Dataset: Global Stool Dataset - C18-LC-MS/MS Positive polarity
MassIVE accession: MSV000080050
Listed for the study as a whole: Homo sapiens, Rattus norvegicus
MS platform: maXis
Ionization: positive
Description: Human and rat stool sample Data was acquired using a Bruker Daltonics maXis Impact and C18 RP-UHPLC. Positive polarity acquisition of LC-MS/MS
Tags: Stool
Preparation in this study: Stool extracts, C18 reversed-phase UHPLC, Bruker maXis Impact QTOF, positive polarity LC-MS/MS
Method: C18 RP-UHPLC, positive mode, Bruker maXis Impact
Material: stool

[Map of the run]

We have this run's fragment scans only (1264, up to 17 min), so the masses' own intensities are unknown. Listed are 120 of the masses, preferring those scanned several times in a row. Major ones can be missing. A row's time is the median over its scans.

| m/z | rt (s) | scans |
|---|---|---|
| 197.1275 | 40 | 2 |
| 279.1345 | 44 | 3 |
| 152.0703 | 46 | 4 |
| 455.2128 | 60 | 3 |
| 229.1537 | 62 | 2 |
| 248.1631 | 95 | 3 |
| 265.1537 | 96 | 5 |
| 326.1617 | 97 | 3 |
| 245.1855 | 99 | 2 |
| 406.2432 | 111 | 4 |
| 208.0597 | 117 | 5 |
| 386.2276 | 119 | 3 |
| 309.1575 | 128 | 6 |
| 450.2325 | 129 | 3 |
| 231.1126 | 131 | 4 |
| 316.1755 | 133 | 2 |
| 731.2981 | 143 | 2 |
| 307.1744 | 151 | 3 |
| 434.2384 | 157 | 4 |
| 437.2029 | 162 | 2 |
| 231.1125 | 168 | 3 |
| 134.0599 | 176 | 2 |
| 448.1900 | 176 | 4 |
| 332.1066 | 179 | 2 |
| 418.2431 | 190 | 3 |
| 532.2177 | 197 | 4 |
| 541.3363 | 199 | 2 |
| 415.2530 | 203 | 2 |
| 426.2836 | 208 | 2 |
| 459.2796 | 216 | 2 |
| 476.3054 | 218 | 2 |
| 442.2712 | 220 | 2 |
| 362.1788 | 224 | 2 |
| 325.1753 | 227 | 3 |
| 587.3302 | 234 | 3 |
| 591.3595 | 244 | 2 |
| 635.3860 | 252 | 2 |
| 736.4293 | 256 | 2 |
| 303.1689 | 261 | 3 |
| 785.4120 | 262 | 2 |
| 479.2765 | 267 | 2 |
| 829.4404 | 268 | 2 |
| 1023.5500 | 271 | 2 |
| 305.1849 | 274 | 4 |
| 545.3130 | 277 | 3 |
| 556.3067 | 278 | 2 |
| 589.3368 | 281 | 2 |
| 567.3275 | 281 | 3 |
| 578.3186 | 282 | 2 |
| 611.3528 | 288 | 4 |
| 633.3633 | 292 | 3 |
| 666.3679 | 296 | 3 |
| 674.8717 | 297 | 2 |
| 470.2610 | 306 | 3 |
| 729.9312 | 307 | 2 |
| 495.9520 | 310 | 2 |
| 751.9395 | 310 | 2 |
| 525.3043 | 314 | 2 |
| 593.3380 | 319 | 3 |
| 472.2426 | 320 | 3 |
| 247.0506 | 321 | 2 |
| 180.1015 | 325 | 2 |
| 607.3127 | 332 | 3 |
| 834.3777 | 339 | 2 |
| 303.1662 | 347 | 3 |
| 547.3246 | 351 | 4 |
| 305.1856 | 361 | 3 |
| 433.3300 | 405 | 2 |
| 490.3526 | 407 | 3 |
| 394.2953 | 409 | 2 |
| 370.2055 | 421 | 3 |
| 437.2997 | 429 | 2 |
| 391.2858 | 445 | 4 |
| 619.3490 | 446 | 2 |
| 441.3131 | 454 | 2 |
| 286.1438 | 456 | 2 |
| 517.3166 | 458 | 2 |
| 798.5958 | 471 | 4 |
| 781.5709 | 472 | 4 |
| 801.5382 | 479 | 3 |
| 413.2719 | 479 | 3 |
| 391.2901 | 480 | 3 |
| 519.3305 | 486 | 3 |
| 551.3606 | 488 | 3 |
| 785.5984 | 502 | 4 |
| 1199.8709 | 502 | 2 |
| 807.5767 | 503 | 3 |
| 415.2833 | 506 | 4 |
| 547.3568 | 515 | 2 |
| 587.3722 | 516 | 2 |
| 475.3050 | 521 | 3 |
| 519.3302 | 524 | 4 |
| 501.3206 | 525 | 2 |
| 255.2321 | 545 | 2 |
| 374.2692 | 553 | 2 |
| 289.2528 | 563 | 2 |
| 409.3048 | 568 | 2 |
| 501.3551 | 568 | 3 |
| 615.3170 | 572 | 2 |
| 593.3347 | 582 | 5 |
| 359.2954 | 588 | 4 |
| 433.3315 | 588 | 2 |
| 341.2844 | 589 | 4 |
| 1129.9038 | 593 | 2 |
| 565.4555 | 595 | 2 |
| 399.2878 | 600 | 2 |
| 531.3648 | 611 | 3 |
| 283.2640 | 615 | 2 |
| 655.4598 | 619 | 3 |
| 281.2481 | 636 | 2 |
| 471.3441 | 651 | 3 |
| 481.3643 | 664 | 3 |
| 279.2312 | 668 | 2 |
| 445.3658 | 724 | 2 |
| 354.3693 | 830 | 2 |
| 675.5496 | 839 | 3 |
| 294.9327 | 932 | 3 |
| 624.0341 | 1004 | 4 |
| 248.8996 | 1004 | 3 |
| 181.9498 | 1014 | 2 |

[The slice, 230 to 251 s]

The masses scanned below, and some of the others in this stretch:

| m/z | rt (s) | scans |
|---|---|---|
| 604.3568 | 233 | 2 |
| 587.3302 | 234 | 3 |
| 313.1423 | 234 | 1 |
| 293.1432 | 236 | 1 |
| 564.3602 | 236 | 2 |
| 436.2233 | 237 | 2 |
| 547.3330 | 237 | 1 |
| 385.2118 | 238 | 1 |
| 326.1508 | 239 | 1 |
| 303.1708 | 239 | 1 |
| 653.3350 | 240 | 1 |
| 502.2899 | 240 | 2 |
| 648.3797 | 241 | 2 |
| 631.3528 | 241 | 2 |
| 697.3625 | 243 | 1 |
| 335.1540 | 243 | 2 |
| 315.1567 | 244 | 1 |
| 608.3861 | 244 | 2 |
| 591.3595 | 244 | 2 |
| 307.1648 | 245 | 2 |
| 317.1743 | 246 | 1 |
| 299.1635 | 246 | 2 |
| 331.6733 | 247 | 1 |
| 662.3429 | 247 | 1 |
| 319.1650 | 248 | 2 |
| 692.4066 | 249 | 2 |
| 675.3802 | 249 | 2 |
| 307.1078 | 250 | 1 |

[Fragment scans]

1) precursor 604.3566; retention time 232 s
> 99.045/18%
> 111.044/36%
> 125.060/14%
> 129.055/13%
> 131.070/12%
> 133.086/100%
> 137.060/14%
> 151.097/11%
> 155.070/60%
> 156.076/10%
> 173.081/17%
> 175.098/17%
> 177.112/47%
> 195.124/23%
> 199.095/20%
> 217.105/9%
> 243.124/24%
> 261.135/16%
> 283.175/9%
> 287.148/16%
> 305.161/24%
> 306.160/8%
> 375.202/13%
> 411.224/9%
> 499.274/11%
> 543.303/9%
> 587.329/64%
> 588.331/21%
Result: Ion formula probably C26H54NO14+. This scan alone may not settle the call.
Peak assignments: m/z 587.329 C26H51O14+ | m/z 543.303 C24H47O13+ | m/z 499.274 C22H43O12+ | m/z 411.224 C18H35O10+ | m/z 305.161 C14H25O7+ | m/z 287.148 C14H23O6+ | m/z 283.175 C12H27O7+ | m/z 261.135 C12H21O6+ | m/z 243.124 C12H19O5+ | m/z 199.095 C10H15O4+ | m/z 177.112 C8H17O4+ | m/z 175.098 C8H15O4+ | m/z 173.081 C8H13O4+ | m/z 155.070 C8H11O3+ | m/z 151.097 C6H15O4+ | m/z 137.060 C8H9O2+ | m/z 133.086 C6H13O3+ | m/z 131.070 C6H11O3+ | m/z 129.055 C6H9O3+ | m/z 125.060 C7H9O2+ | m/z 111.044 C6H7O2+ | m/z 99.045 C5H7O2+

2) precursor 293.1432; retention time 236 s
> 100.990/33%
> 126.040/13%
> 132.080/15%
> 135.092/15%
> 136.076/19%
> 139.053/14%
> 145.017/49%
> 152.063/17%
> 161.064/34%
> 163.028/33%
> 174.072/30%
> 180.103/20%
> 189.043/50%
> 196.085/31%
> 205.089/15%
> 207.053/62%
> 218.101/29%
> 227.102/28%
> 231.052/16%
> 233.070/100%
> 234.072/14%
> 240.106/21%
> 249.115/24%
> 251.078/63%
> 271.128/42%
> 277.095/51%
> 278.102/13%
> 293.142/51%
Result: Probably not a sample metabolite as such: calcium adduct ion, CaC15H25O3+.

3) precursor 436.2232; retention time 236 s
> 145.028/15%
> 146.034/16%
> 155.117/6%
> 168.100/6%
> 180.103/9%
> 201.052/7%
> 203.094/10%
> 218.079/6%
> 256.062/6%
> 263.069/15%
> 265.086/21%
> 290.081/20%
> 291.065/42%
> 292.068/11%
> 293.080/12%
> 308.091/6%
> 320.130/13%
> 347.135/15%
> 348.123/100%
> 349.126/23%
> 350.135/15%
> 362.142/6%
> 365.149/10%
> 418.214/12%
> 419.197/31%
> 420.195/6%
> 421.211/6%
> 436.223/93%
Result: C25H30N3O4+; most likely C25H29N3O4 as [M+H]+. No structure assigned.
Peak assignments: m/z 436.223 C25H30N3O4+ precursor | m/z 419.197 C25H27N2O4+ | m/z 418.214 C25H28N3O3+ | m/z 365.149 C21H21N2O4+ | m/z 348.123 C21H18NO4+ | m/z 308.091 C18H14NO4+ | m/z 293.080 C18H13O4+ | m/z 291.065 C18H11O4+ | m/z 290.081 C18H12NO3+ | m/z 265.086 C17H13O3+ | m/z 263.069 C17H11O3+ | m/z 256.062 C14H10NO4+ | m/z 155.117 C8H15N2O+ | m/z 146.034 C7H4N3O+ | m/z 145.028 C9H5O2+
Candidates for C25H29N3O4 [M+H]+, with the chance of each: Cadabicine, O=C1C=Cc2ccc(O)c(c2)Oc2ccc(cc2)C=CC(=O)NCCCNCCCCN1 (0.28) | O=C1C=Cc2ccc(cc2)Oc2cc(ccc2O)C=CC(=O)NCCCNCCCCN1 (in silico) (0.08) | something else (0.64)

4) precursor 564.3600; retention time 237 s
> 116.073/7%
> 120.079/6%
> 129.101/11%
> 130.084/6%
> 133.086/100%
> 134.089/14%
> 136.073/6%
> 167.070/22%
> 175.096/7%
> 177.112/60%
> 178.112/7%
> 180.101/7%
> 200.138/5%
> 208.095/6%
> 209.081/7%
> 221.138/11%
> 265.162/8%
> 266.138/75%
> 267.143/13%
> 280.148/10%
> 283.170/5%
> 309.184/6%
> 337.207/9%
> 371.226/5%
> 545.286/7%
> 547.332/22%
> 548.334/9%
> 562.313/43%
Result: Composition C24H54NO13+; not identified further. Class: Organooxygen compounds.
Peak assignments: m/z 547.332 C24H51O13+ | m/z 371.226 C16H35O9+ | m/z 309.184 C21H25O2+ | m/z 283.170 C19H23O2+ | m/z 266.138 C14H20NO4+ | m/z 265.162 C12H25O6+ | m/z 221.138 C10H21O5+ | m/z 209.081 C11H13O4+ | m/z 208.095 C11H14NO3+ | m/z 177.112 C8H17O4+ | m/z 175.096 C8H15O4+ | m/z 167.070 C9H11O3+ | m/z 133.086 C6H13O3+

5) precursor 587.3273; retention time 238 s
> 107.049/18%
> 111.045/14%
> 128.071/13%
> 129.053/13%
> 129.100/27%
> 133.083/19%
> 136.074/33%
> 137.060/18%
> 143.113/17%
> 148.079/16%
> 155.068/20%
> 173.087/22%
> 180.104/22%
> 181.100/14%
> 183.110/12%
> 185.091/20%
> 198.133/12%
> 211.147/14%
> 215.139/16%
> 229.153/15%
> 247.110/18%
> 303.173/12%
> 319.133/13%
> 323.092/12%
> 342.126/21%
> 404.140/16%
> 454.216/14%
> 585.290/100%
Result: Fragments with one fitting formula: 128.071 C6H10NO2+.

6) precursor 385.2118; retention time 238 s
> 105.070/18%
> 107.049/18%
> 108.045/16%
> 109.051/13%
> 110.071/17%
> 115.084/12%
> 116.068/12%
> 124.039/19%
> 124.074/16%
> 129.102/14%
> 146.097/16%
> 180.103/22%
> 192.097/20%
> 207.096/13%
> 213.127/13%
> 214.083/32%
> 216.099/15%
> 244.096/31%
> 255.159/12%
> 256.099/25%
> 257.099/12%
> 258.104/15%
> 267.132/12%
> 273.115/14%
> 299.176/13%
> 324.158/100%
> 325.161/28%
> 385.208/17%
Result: Fragments with one fitting formula: 146.097 C10H12N+, 105.070 C8H9+.

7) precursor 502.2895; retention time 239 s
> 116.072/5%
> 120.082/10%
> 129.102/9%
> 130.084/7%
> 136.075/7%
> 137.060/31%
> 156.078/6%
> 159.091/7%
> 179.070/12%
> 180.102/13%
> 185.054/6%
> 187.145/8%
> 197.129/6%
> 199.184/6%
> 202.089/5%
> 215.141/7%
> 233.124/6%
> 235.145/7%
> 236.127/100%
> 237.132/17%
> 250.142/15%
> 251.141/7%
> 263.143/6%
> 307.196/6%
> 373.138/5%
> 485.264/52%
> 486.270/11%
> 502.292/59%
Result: Ion formula probably C27H40N3O6+. This scan alone may not settle the call.
Peak assignments: m/z 502.292 C27H40N3O6+ precursor | m/z 485.264 C27H37N2O6+ | m/z 373.138 C19H21N2O6+ | m/z 263.143 C19H19O+ | m/z 250.142 C14H20NO3+ | m/z 236.127 C13H18NO3+ | m/z 235.145 C13H19N2O2+ | m/z 197.129 C10H17N2O2+ | m/z 187.145 C9H19N2O2+ | m/z 185.054 C7H9N2O4+ | m/z 179.070 C10H11O3+ | m/z 159.091 C10H11N2+ | m/z 137.060 C8H9O2+ | m/z 136.075 C8H10NO+ | m/z 129.102 C6H13N2O+ | m/z 120.082 C8H10N+
Candidates for C27H39N3O6 [M+H]+, with the chance of each: COc1cc(CCC(=O)NCCCCNCCCNC(=O)CCc2ccc(O)c(OC)c2)ccc1O (in silico) (0.12) | something else (0.88)

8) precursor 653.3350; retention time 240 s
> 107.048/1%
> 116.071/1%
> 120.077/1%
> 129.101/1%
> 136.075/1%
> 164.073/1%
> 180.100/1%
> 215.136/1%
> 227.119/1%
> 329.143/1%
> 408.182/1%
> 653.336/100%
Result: Formula C36H41FN8O3 ([M+H]+), rings plus double bonds: 20. No structure assigned.
Peak assignments: m/z 653.336 C36H42FN8O3+ precursor | m/z 329.143 C22H18FN2+ | m/z 120.077 C3H10N3O2+ | m/z 116.071 C5H10NO2+

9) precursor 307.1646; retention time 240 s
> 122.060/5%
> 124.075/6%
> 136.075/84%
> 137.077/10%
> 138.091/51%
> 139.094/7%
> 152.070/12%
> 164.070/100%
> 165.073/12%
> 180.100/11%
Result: Composition C16H23N2O4+; not identified further. This scan alone may not settle the call.
Peak assignments: m/z 164.070 C9H10NO2+ | m/z 152.070 C8H10NO2+ | m/z 138.091 C8H12NO+ | m/z 136.075 C8H10NO+ | m/z 124.075 C7H10NO+ | m/z 122.060 C7H8NO+

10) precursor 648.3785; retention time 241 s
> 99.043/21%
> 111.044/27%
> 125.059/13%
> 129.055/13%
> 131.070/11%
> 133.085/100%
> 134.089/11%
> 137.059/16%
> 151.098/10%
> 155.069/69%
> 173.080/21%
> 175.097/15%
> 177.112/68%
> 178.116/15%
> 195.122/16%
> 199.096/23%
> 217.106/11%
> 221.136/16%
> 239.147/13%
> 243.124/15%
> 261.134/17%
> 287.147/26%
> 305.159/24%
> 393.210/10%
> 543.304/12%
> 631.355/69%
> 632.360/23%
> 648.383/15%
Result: C28H58NO15+; most likely C28H54O15 as [M+NH4]+. No structure assigned.
Peak assignments: m/z 648.383 C28H58NO15+ precursor | m/z 631.355 C28H55O15+ | m/z 305.159 C14H25O7+ | m/z 287.147 C14H23O6+ | m/z 261.134 C12H21O6+ | m/z 243.124 C12H19O5+ | m/z 239.147 C10H23O6+ | m/z 217.106 C10H17O5+ | m/z 199.096 C10H15O4+ | m/z 195.122 C8H19O5+ | m/z 177.112 C8H17O4+ | m/z 175.097 C8H15O4+ | m/z 173.080 C8H13O4+ | m/z 155.069 C8H11O3+ | m/z 137.059 C8H9O2+ | m/z 133.085 C6H13O3+ | m/z 131.070 C6H11O3+ | m/z 129.055 C6H9O3+ | m/z 125.059 C7H9O2+ | m/z 111.044 C6H7O2+ | m/z 99.043 C5H7O2+
Candidates for C28H54O15 [M+NH4]+, with the chance of each: OCCOCCOCCOCCOCCOCCOC1COC2C(OCCOCCOCCOCCOCCO)COC12 (in silico) (0.08) | O=C(O)CCCCC(=O)OCCOCCOCCOCCOCCOCCOCCOCCOCCOCCOCCO (0.05) | something else (0.87)

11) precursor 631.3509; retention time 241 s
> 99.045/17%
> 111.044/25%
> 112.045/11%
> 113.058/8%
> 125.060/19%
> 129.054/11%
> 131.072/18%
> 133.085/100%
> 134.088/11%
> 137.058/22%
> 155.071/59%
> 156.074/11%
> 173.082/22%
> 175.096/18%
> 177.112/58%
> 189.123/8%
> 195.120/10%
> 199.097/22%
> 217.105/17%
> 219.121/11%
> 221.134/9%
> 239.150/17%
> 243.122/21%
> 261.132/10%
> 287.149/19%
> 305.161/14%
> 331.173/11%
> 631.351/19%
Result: Elutes with scan 10, and together they fit one molecule, C28H54O15, as [M+NH4]+ there and [M+H]+ here. So this ion is probably C28H55O15+.
Peak assignments: m/z 631.351 C28H55O15+ precursor | m/z 331.173 C16H27O7+ | m/z 305.161 C14H25O7+ | m/z 287.149 C14H23O6+ | m/z 261.132 C12H21O6+ | m/z 243.122 C12H19O5+ | m/z 239.150 C10H23O6+ | m/z 219.121 C10H19O5+ | m/z 217.105 C10H17O5+ | m/z 199.097 C10H15O4+ | m/z 177.112 C8H17O4+ | m/z 175.096 C8H15O4+ | m/z 173.082 C8H13O4+ | m/z 155.071 C8H11O3+ | m/z 133.085 C6H13O3+ | m/z 129.054 C6H9O3+ | m/z 125.060 C7H9O2+ | m/z 111.044 C6H7O2+ | m/z 99.045 C5H7O2+
Candidates for C28H54O15 [M+H]+, with the chance of each: OCCOCCOCCOCCOCCOCCOC1COC2C(OCCOCCOCCOCCOCCO)COC12 (in silico) (0.05) | O=C(O)CCCCC(=O)OCCOCCOCCOCCOCCOCCOCCOCCOCCOCCOCCO (0.04) | O=C(CCCCC(=O)OCCOCCOCCOCCOCCOCCO)OCCOCCOCCOCCOCCO (in silico) (0.03) | something else (0.88)

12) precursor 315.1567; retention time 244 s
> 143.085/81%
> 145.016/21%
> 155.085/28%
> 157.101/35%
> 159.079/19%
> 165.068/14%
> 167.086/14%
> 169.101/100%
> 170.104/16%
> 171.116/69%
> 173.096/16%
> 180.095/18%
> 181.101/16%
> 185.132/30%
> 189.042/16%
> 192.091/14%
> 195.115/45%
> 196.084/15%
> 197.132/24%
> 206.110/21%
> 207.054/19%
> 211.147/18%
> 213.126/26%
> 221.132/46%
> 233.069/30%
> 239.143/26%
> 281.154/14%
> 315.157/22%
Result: Fragments with one fitting formula: 157.101 C12H13+, 155.085 C12H11+, 143.085 C11H11+. Tentative formulas, best first: C19H23O4+ 0.17.

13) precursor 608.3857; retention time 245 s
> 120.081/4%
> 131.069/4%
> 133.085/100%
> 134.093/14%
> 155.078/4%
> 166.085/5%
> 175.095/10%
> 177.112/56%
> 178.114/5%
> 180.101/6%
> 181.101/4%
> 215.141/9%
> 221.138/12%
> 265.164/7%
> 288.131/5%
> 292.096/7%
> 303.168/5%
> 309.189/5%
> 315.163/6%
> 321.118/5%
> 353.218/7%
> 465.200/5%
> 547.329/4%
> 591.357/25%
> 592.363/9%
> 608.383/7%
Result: Likely HO-PEG13-OH, OCCOCCOCCOCCOCCOCCOCCOCCOCCOCCOCCOCCOCCO (C26H54O14, [M+NH4]+). Class: Organooxygen compounds.
Peak assignments: m/z 608.383 C26H58NO14+ precursor | m/z 591.357 C26H55O14+ | m/z 547.329 C24H51O13+ (*OCCOCCOCCOCCOCCOCCOCCOCCOCCOCCOCCOCCO) | m/z 321.118 C13H21O9+ | m/z 315.163 C12H27O9+ | m/z 309.189 C14H29O7+ (*CCOCCOCCOCCOCCOCCOCCO) | m/z 288.131 C9H22NO9+ | m/z 265.164 C12H25O6+ (*CCOCCOCCOCCOCCOCCO) | m/z 221.138 C10H21O5+ (*CCOCCOCCOCCOCCO) | m/z 215.141 C15H19O+ | m/z 181.101 C14H13+ | m/z 177.112 C8H17O4+ (*CCOCCOCCOCCO) | m/z 166.085 C9H12NO2+ | m/z 133.085 C6H13O3+ (*CCOCCOCCO) | m/z 131.069 C6H11O3+
Candidates for C26H54O14 [M+NH4]+, with the chance of each: HO-PEG13-OH, OCCOCCOCCOCCOCCOCCOCCOCCOCCOCCOCCOCCOCCO (0.71) | something else (0.29)

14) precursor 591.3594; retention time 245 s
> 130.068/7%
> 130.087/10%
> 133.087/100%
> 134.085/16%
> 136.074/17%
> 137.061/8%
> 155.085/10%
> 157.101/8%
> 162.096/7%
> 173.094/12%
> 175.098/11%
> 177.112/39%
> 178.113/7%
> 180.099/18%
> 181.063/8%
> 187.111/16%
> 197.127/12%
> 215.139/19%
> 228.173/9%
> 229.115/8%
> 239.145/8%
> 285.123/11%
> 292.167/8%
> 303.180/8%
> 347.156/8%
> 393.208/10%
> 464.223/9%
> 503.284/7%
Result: Appears at about the same time as scan 13, and together they fit one molecule, C26H54O14, as [M+NH4]+ there and [M+H]+ here. Likely HO-PEG13-OH, OCCOCCOCCOCCOCCOCCOCCOCCOCCOCCOCCOCCOCCO (C26H54O14, [M+H]+).
Peak assignments: m/z 503.284 C25H43O10+ | m/z 347.156 C12H27O11+ | m/z 303.180 C15H27O6+ | m/z 187.111 C13H15O+ | m/z 181.063 C13H9O+ | m/z 177.112 C8H17O4+ (*CCOCCOCCOCCO) | m/z 157.101 C12H13+ | m/z 155.085 C12H11+ | m/z 133.087 C6H13O3+ (*CCOCCOCCO)
Candidates for C26H54O14 [M+H]+, with the chance of each: HO-PEG13-OH, OCCOCCOCCOCCOCCOCCOCCOCCOCCOCCOCCOCCOCCO (0.81) | something else (0.19)

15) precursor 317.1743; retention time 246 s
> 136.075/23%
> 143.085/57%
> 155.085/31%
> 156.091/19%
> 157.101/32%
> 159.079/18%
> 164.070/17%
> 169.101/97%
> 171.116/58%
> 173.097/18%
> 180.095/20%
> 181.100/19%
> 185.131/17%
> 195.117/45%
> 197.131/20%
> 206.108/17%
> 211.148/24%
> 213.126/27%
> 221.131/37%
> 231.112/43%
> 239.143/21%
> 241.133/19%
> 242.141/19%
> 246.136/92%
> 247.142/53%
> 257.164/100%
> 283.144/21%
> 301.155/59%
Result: Ion formula probably C19H25O4+. Some main peaks are unassigned, so the spectrum may be mixed.

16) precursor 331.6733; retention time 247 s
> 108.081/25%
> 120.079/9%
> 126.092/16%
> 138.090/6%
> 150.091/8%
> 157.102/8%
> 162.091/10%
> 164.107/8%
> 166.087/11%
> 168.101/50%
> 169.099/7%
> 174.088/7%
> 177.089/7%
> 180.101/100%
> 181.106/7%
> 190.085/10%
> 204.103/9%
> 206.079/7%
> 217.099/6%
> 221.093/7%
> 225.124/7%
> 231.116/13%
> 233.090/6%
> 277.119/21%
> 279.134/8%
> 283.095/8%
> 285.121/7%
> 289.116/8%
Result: Fragments with one fitting formula: 126.092 C7H12NO+, 108.081 C7H10N+.

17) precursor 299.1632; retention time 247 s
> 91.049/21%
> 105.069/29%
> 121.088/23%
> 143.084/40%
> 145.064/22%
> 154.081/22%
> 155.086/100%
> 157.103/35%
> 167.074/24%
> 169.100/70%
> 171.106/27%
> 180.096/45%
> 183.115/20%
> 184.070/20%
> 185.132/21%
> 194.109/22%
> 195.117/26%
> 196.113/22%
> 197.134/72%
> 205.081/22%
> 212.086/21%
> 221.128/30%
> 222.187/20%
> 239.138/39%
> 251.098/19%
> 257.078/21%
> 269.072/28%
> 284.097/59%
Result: Ion formula probably C19H23O3+. Some main peaks are unassigned, so the spectrum may be mixed.

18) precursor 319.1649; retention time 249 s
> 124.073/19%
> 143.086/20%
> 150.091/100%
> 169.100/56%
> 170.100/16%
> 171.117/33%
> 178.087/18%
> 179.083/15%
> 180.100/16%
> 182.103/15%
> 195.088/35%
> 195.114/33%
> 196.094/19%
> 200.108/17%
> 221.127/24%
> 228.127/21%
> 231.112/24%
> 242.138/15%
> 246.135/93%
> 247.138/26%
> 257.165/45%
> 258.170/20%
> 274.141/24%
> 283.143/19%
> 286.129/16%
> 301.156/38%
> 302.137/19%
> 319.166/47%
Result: C17H23N2O4+; most likely C17H22N2O4 as [M+H]+. No structure assigned.
Peak assignments: m/z 319.166 C17H23N2O4+ precursor | m/z 302.137 C17H20NO4+ | m/z 301.156 C17H21N2O3+ | m/z 283.143 C17H19N2O2+ | m/z 257.165 C16H21N2O+ | m/z 242.138 C12H20NO4+ | m/z 231.112 C13H15N2O2+ | m/z 221.127 C12H17N2O2+ | m/z 200.108 C13H14NO+ | m/z 195.114 C10H15N2O2+ | m/z 178.087 C10H12NO2+ | m/z 171.117 C13H15+ | m/z 169.100 C13H13+ | m/z 150.091 C9H12NO+ | m/z 143.086 C11H11+

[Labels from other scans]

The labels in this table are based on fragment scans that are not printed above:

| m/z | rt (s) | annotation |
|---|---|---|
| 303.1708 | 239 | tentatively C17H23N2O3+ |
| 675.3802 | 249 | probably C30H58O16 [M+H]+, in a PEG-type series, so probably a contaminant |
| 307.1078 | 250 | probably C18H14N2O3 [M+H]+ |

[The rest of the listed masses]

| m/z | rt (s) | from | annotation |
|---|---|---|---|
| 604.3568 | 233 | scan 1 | tentatively C26H54NO14+, in a PEG-type series, so probably a contaminant |
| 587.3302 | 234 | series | probably a PEG-type polymer or detergent, in a series 44.026 Da apart in neutral mass |
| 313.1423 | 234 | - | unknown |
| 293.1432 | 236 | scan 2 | probably a calcium adduct ion |
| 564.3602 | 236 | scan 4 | C24H54NO13+, in a PEG-type series, so probably a contaminant |
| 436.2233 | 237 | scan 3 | probably C25H29N3O4 [M+H]+ |
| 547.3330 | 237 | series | probably a PEG-type polymer or detergent, in a series 44.026 Da apart in neutral mass |
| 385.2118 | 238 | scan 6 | unknown |
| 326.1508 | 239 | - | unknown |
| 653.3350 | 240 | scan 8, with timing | probably C36H41FN8O3 [M+H]+, though it may just be [M+Na]+ of the molecule that gives 631.3528 (C28H54O15) |
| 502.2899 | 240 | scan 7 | tentatively C27H40N3O6+ |
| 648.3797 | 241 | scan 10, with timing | probably [M+NH4]+ of the molecule that gives 631.3528 (C28H54O15), in a PEG-type series, so probably a contaminant |
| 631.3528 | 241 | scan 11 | probably C28H54O15 [M+H]+, in a PEG-type series, so probably a contaminant |
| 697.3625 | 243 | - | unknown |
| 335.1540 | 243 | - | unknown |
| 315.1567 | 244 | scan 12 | unknown |
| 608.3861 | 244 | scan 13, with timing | probably [M+NH4]+ of the molecule that gives 591.3595 (likely HO-PEG13-OH), usually a lab contaminant |
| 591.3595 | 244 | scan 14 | likely HO-PEG13-OH, C26H54O14 [M+H]+, usually a lab contaminant |
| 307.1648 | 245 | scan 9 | probably C16H23N2O4+ |
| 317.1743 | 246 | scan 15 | tentatively C19H25O4+ (the spectrum may be mixed) |
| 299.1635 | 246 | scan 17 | tentatively C19H23O3+ (the spectrum may be mixed) |
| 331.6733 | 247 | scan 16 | unknown |
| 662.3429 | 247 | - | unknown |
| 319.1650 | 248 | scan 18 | probably C17H22N2O4 [M+H]+ |
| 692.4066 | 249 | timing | probably [M+NH4]+ of the molecule that gives 675.3802 (C30H58O16), in a PEG-type series, so probably a contaminant |

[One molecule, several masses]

- At 241 s, 2 masses probably come from one molecule, C28H54O15, in a PEG-type series, so probably a contaminant: 631.3528 [M+H]+ and 648.3797 [M+NH4]+.
- At 244 s, 2 masses probably come from one molecule, likely HO-PEG13-OH (C26H54O14), usually a lab contaminant: 591.3595 [M+H]+ and 608.3861 [M+NH4]+.
- At 249 s, 2 masses probably come from one molecule, C30H58O16, in a PEG-type series, so probably a contaminant: 675.3802 [M+H]+ and 692.4066 [M+NH4]+.